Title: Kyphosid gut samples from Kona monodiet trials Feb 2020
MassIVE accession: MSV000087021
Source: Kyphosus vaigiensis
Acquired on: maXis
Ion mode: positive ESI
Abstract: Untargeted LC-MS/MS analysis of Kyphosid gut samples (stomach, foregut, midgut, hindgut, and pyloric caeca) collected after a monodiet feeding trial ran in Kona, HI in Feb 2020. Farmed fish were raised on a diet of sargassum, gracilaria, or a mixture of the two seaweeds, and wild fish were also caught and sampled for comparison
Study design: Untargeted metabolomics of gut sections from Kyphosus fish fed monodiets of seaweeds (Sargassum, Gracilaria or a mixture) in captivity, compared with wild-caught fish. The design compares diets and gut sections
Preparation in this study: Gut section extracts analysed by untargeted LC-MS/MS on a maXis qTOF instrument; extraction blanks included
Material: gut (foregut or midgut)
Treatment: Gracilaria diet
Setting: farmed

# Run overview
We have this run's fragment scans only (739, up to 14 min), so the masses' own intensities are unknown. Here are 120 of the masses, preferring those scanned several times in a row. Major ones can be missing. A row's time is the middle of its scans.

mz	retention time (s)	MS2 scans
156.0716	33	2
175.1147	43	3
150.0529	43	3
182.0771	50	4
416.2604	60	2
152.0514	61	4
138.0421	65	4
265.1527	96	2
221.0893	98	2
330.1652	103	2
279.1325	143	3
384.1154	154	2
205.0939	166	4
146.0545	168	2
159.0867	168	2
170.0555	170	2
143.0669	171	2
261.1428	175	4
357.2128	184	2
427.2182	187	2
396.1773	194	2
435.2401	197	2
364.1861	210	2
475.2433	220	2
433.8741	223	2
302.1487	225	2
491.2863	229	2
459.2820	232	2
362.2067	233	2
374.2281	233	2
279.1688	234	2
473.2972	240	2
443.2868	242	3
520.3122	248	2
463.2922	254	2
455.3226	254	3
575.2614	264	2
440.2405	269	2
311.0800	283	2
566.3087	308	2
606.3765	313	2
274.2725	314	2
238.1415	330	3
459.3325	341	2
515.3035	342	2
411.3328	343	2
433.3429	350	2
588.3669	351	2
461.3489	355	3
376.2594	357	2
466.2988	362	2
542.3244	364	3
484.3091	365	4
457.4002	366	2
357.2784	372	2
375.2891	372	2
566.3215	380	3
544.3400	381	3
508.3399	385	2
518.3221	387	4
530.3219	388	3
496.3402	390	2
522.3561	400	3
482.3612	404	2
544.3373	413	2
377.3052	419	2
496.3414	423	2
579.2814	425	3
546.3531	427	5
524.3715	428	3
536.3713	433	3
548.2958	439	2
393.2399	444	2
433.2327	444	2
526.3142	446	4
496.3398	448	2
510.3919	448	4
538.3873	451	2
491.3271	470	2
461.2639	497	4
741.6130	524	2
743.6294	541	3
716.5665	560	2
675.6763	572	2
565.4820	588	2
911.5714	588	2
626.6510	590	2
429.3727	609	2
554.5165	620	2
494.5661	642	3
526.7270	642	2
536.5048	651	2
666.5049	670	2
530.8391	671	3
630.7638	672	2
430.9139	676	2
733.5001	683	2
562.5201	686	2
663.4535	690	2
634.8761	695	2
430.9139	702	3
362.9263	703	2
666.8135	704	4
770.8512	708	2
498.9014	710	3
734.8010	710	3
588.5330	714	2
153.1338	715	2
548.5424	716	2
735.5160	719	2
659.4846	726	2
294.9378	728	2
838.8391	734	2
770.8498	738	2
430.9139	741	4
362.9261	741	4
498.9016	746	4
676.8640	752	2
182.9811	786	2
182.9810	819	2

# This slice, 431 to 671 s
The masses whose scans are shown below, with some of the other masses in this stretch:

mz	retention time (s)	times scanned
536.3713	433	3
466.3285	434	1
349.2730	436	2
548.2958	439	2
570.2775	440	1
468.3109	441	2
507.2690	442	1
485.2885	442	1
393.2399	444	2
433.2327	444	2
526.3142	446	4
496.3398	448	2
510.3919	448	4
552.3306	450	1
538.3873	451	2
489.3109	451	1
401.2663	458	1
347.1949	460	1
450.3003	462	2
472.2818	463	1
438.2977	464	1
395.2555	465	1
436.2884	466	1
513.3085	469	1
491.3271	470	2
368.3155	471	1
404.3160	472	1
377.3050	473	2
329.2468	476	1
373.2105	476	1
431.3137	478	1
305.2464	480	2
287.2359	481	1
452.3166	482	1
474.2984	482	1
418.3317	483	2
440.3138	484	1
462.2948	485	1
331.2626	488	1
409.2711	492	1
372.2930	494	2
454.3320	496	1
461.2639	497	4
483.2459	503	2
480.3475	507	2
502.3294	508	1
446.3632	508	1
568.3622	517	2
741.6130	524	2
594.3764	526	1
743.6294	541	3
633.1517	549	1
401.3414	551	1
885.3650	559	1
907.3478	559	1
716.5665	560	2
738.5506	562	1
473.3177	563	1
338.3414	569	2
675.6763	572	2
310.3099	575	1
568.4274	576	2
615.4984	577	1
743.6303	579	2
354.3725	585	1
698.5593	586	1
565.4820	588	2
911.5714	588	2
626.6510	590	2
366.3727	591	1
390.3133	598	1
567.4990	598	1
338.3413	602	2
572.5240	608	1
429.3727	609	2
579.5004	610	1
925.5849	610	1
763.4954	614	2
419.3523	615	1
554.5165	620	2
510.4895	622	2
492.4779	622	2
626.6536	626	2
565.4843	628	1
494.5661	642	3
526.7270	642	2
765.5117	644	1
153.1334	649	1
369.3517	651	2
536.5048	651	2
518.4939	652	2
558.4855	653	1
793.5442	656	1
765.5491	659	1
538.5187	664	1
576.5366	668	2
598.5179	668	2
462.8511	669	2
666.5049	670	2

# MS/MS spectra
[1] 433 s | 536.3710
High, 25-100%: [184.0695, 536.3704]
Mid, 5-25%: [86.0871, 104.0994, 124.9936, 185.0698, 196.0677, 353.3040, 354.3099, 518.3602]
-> Composition C27H55NO7P+; not identified further. A better scan would help confirm this.

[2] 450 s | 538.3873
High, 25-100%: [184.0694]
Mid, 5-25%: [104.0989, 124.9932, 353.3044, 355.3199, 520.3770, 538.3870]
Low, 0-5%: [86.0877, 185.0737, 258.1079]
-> Composition C27H57NO7P+; not identified further. A better scan would help confirm this.

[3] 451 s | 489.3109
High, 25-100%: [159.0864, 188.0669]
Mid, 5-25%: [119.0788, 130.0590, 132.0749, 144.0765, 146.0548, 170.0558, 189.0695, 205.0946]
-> By mass alone: 170.0558 C6H8N3O3+, 144.0765 C5H10N3O2+. No confident formula. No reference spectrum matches.

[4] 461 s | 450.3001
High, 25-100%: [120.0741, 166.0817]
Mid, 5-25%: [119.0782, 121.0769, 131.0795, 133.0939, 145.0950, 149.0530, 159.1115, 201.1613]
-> Composition C29H40NO3+; not identified further. A better scan would help confirm this. Much of the strong signal is not assigned to this ion.

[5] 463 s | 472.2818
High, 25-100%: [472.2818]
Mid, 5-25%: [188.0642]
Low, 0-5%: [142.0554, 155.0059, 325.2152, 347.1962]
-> Composition C29H39NNaO3+; not identified further. Another ion of the same compound would help confirm this.

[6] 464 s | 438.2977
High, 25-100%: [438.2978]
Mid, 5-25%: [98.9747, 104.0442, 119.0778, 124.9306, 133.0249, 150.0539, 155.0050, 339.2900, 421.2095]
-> Best ion formula, uncertain: C21H45NO6P+. A better scan would help confirm this.

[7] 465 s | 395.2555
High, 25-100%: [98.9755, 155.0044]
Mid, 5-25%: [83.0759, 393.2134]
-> Best ion formula, uncertain: C19H40O6P+.

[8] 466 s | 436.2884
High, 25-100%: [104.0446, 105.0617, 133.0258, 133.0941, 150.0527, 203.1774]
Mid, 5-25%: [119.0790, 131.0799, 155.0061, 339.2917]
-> Composition C25H42NO3S+; not identified further. A better scan would help confirm this. Much of the strong signal is not assigned to this ion.

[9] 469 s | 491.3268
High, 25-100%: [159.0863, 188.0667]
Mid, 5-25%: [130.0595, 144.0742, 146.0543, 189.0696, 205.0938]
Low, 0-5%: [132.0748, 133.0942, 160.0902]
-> Best ion formula, uncertain: C31H43N2O3+. A better scan would help confirm this. Much of the strong signal is not assigned to this ion.

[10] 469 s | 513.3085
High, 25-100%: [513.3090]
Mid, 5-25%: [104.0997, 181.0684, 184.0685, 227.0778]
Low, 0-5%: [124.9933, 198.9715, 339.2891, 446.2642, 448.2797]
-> Composition C31H42N2NaO3+; not identified further. Another ion of the same compound would help confirm this.

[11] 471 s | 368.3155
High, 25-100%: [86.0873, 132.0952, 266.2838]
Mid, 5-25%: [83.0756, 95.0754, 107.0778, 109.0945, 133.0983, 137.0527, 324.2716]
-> Composition C22H42NO3+; not identified further. A better scan would help confirm this. Much of the strong signal is not assigned to this ion.

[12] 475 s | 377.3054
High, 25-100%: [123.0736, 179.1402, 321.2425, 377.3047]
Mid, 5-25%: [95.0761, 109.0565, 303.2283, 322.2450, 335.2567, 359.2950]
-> Best ion formula, uncertain: C24H41O3+. A better scan would help confirm this.

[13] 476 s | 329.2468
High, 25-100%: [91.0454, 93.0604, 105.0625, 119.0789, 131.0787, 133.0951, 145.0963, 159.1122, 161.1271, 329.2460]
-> Best ion formula, uncertain: C22H33O2+. A better scan would help confirm this. Much of the strong signal is not assigned to this ion.

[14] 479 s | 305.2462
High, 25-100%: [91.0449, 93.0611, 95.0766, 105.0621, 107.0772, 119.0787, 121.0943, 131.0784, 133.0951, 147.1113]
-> No confident formula. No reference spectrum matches.

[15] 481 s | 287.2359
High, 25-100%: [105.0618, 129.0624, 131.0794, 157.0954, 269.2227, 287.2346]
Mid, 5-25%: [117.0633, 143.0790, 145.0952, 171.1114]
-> Best ion formula, uncertain: C20H31O+. A better scan would help confirm this. Much of the strong signal is not assigned to this ion.

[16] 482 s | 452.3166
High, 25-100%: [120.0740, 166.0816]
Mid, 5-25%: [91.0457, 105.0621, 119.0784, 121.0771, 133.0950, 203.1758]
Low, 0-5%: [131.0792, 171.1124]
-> Best ion formula, uncertain: C29H42NO3+. A better scan would help confirm this. Much of the strong signal is not assigned to this ion.

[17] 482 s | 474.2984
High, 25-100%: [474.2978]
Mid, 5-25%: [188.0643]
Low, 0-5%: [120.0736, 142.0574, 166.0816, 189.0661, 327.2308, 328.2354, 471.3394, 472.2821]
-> Best ion formula, uncertain: C29H41NNaO3+.

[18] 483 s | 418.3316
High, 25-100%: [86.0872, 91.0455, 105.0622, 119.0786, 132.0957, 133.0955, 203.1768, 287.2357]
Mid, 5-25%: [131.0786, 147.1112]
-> Composition C26H44NO3+; not identified further. A better scan would help confirm this. Much of the strong signal is not assigned to this ion.

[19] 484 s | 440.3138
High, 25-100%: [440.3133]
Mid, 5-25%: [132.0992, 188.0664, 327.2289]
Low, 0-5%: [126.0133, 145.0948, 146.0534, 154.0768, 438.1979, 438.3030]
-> Composition C26H43NNaO3+; not identified further. Another ion of the same compound would help confirm this.

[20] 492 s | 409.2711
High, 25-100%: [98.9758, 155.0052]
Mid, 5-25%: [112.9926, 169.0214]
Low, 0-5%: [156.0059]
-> Composition C20H42O6P+; not identified further. A better scan would help confirm this.

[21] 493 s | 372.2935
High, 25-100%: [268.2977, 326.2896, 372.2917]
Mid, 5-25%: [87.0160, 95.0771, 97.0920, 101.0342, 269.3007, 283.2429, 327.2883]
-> Composition C21H42NO2S+; not identified further.

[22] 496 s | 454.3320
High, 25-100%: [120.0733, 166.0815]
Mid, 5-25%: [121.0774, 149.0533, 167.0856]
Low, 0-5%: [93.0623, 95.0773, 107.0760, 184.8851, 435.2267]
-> Composition C29H44NO3+; not identified further. A better scan would help confirm this. Much of the strong signal is not assigned to this ion.

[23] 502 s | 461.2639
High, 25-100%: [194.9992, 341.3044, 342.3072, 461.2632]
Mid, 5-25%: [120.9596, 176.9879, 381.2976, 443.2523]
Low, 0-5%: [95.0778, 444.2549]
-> Composition C21H43NaO7P+; not identified further.

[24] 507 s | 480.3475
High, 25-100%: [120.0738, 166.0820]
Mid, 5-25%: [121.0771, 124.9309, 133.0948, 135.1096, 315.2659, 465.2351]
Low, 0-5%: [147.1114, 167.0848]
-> Composition C31H46NO3+; not identified further. A better scan would help confirm this. Much of the strong signal is not assigned to this ion.

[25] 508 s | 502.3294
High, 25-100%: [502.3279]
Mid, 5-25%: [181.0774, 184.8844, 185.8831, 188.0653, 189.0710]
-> Composition C31H45NNaO3+; not identified further. Another ion of the same compound would help confirm this.

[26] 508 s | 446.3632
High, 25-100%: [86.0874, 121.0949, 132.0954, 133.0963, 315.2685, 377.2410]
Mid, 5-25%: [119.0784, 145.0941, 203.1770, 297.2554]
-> Composition C28H48NO3+; not identified further. A better scan would help confirm this. Much of the strong signal is not assigned to this ion.

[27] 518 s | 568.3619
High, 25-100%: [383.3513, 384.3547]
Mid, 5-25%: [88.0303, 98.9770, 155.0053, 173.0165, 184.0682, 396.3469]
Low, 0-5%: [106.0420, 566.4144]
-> A weak lead: LPS 21:0, C27H54NO9P, [M+H]+.
Peaks:
- 383.3513 C24H47O3+
- 396.3469 C24H46NO3+

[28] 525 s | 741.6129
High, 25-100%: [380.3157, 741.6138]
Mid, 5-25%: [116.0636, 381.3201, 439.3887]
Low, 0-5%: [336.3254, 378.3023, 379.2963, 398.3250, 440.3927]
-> Best ion formula, uncertain: C42H84NaO8+. What was isolated is the M+2 isotope of that ion.

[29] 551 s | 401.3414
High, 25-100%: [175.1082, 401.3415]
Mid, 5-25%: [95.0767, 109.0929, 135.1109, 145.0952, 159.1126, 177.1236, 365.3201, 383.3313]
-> Composition C27H45O2+; not identified further.

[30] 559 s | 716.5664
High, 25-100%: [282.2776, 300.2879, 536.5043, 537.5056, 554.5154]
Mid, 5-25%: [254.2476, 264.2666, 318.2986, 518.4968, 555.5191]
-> Best ion formula, uncertain: C40H78NO9+. The call may need more than this one scan.

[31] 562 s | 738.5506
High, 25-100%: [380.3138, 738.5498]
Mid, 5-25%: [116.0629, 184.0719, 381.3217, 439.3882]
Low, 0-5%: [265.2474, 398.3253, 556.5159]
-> Lipid HexCer 34:1;O3 (C40H77NO9, [M+Na]+); chains and positions are not fixed. Another ion of the same compound would help confirm this.
Peaks:
- 116.0629 C9H8+•
- 380.3138 C21H43NNaO3+
- 738.5498 C40H77NNaO9+ (precursor)

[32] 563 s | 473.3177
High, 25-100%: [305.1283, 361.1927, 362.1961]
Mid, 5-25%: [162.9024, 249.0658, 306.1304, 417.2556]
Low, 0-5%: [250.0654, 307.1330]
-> Neutral losses: C4H8 to 417.2556. Candidate ion formulas, none certain: C31H41N2O2+ 0.10. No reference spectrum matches.

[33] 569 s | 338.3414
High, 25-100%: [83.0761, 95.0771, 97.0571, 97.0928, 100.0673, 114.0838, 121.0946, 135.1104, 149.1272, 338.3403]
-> Composition C22H44NO+; not identified further. A better scan would help confirm this. Much of the strong signal is not assigned to this ion.

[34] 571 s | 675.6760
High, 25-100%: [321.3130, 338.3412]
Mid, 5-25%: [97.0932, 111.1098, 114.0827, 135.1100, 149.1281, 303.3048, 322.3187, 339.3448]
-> A weak lead: FA 22:1 amide, C22H43NO, [2M+H]+. Another ion of the same compound would help confirm this.
Peaks:
- 149.1281 C6H17N2O2+
- 303.3048 C22H39+
- 338.3412 C22H44NO+

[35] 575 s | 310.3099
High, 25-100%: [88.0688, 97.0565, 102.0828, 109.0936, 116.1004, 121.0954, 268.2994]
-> Best ion formula, uncertain: C20H40NO+. Much of the strong signal is not assigned to this ion.

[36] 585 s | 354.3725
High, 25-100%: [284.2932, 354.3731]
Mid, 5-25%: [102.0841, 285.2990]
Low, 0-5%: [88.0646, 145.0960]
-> Best ion formula, uncertain: C23H48NO+.

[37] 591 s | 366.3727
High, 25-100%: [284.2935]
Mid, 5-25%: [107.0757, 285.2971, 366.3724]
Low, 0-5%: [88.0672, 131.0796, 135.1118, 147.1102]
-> Composition C24H48NO+; not identified further. A better scan would help confirm this.

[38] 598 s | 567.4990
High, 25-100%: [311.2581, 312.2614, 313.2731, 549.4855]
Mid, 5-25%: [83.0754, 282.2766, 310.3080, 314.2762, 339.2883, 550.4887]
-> Candidate ion formulas, none certain: C35H67O5+ 0.88. Top candidate: [M+H]+ of C35H66O5. If C35H67O5+: fragments: 549.4855 C35H65O4+, 339.2883 C21H39O3+, 313.2731 C19H37O3+, 311.2581 C19H35O3+. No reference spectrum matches.

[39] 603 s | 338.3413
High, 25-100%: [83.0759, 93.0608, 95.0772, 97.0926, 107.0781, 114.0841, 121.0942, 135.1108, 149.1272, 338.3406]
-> Composition C22H44NO+; not identified further. A better scan would help confirm this. Much of the strong signal is not assigned to this ion.

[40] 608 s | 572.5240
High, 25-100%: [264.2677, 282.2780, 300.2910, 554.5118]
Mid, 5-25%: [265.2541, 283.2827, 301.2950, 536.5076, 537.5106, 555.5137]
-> Composition C34H70NO5+; not identified further.

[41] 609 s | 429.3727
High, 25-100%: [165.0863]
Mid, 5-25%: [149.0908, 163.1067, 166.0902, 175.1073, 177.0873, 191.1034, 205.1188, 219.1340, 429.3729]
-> Composition C29H49O2+; not identified further. A better scan would help confirm this. Much of the strong signal is not assigned to this ion.

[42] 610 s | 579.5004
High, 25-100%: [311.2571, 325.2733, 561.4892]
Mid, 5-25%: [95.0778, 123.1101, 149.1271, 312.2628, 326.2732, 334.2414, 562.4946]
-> Neutral losses: H2O to 561.4892. Candidate ion formulas, none certain: C36H67O5+ 0.61. Top candidate: [M+H]+ of C36H66O5. If C36H67O5+: peaks explained: 561.4892 C36H65O4+, 325.2733 C20H37O3+, 311.2571 C19H35O3+. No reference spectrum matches.

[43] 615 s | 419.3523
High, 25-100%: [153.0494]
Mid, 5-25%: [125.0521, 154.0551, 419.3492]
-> Best ion formula, uncertain: C27H47O3+. Much of the strong signal is not assigned to this ion.

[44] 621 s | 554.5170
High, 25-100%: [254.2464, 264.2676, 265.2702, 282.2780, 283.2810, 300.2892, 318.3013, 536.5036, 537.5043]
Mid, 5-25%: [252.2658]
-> C34H68NO4+; most likely C34H67NO4 as [M+H]+. No structure assigned. A better scan would help confirm this.
Peaks:
- 264.2676 C18H34N+
- 282.2780 C18H36NO+
- 300.2892 C18H38NO2+
- 318.3013 C18H40NO3+
- 536.5036 C34H66NO3+

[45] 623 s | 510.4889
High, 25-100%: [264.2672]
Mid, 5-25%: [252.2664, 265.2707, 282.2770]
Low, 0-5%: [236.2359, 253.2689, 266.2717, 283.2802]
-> Best ion formula, uncertain: C32H64NO3+. Another ion of the same compound would help confirm this.

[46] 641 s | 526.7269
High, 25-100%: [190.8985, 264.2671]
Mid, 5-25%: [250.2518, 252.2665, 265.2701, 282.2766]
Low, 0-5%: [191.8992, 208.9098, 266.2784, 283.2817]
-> Likely inorganic or metal-containing ion. A better scan would help confirm this.

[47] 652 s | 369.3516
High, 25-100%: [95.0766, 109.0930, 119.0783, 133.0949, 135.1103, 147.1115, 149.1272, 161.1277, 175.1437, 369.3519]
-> Composition C27H45+; not identified further. Much of the strong signal is not assigned to this ion.

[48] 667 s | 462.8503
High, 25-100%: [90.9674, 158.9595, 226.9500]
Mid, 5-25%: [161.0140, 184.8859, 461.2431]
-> Likely inorganic or metal-containing ion.

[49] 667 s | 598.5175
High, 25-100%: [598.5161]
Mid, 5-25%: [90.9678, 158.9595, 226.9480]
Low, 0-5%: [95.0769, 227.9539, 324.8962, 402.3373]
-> Likely inorganic or metal-containing ion.

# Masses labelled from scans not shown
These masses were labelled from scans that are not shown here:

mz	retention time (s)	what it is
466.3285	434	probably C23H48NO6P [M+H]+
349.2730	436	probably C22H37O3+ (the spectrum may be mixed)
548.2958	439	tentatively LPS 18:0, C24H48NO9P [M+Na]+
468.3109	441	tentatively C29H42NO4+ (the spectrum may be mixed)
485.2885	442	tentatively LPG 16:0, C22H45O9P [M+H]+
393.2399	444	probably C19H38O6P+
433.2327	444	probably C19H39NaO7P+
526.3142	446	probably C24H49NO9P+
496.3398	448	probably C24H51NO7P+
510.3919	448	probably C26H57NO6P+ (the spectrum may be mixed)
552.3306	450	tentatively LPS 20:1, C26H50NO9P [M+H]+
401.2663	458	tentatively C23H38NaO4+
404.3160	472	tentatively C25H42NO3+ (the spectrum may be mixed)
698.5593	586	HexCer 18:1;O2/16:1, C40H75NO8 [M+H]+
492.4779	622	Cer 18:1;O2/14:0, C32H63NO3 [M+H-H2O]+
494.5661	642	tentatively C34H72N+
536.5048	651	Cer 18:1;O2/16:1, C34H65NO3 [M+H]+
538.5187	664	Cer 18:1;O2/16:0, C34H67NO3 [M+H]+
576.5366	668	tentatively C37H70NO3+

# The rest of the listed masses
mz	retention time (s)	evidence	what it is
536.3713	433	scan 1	probably C27H55NO7P+
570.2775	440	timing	probably [M+2Na-H]+ of the molecule that gives 548.2958 (tentatively LPS 18:0)
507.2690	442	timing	probably [M+Na]+ of the molecule that gives 485.2885 (tentatively LPG 16:0)
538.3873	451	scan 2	probably C27H57NO7P+
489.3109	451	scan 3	not assigned
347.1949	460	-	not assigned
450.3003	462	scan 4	probably C29H40NO3+ (the spectrum may be mixed)
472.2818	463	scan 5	probably C29H39NNaO3+
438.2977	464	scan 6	tentatively C21H45NO6P+
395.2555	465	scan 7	tentatively C19H40O6P+
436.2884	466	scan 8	probably C25H42NO3S+ (the spectrum may be mixed)
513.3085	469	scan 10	probably C31H42N2NaO3+
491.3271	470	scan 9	tentatively C31H43N2O3+ (the spectrum may be mixed)
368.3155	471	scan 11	probably C22H42NO3+ (the spectrum may be mixed)
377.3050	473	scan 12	tentatively C24H41O3+
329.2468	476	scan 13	tentatively C22H33O2+ (the spectrum may be mixed)
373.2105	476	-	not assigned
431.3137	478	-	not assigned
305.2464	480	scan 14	not assigned
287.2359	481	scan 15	tentatively C20H31O+ (the spectrum may be mixed)
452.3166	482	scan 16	tentatively C29H42NO3+ (the spectrum may be mixed)
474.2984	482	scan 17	tentatively C29H41NNaO3+
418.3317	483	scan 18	probably C26H44NO3+ (the spectrum may be mixed)
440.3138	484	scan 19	probably C26H43NNaO3+
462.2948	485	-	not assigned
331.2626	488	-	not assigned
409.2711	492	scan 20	probably C20H42O6P+
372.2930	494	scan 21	probably C21H42NO2S+
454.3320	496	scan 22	probably C29H44NO3+ (the spectrum may be mixed)
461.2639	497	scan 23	probably C21H43NaO7P+
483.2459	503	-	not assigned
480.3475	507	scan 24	probably C31H46NO3+ (the spectrum may be mixed)
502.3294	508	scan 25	probably C31H45NNaO3+
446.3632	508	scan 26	probably C28H48NO3+ (the spectrum may be mixed)
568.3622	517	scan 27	tentatively LPS 21:0, C27H54NO9P [M+H]+
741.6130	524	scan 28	perhaps an isotope peak of C42H84NaO8+
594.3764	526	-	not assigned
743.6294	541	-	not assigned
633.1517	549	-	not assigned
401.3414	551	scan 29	probably C27H45O2+
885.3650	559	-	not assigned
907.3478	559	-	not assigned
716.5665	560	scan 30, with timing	probably [M+H]+ of the molecule that gives 738.5506 (likely HexCer 34:1;O3)
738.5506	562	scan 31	likely HexCer 34:1;O3, C40H77NO9 [M+Na]+
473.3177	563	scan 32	not assigned
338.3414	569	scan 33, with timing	probably [M+H]+ of the molecule that gives 675.6763 (tentatively FA 22:1 amide), usually a lab contaminant
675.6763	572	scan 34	tentatively FA 22:1 amide, C22H43NO [2M+H]+, usually a lab contaminant
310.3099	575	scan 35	tentatively C20H40NO+ (the spectrum may be mixed)
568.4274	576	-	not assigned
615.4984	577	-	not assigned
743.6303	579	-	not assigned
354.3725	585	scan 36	tentatively C23H48NO+
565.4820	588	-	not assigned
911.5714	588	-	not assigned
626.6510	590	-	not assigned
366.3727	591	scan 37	probably C24H48NO+
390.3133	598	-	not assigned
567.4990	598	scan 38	not assigned
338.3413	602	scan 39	probably C22H44NO+ (the spectrum may be mixed)
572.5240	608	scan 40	probably C34H70NO5+
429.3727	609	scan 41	probably C29H49O2+ (the spectrum may be mixed)
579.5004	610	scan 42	not assigned
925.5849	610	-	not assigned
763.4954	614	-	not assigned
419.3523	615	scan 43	tentatively C27H47O3+ (the spectrum may be mixed)
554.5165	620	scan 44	probably C34H67NO4 [M+H]+
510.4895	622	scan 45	tentatively C32H64NO3+
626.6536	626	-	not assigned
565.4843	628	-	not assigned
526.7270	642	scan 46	probably an inorganic or metal-containing ion
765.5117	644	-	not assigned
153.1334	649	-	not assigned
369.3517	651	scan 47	probably C27H45+ (the spectrum may be mixed)
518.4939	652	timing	probably [M+H-H2O]+ of the molecule that gives 536.5048 (Cer 18:1;O2/16:1)
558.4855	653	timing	probably [M+Na]+ of the molecule that gives 536.5048 (Cer 18:1;O2/16:1)
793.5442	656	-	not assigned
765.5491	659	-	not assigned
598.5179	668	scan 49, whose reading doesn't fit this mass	not assigned
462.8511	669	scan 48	probably an inorganic or metal-containing ion
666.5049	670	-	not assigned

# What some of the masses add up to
- At 439 s, 2 masses probably come from one molecule, tentatively LPS 18:0 (C24H48NO9P): 548.2958 [M+Na]+ and 570.2775 [M+2Na-H]+.
- At 442 s, 2 masses probably come from one molecule, tentatively LPG 16:0 (C22H45O9P): 485.2885 [M+H]+ and 507.2690 [M+Na]+.
- At 562 s, 2 masses probably come from one molecule, likely HexCer 34:1;O3 (C40H77NO9): 738.5506 [M+Na]+ and 716.5665 [M+H]+.
- At 572 s, 2 masses probably come from one molecule, tentatively FA 22:1 amide (C22H43NO), usually a lab contaminant: 675.6763 [2M+H]+ and 338.3414 [M+H]+.
- At 651 s, 3 masses probably come from one molecule, Cer 18:1;O2/16:1 (C34H65NO3): 536.5048 [M+H]+, 558.4855 [M+Na]+ and 518.4939 [M+H-H2O]+.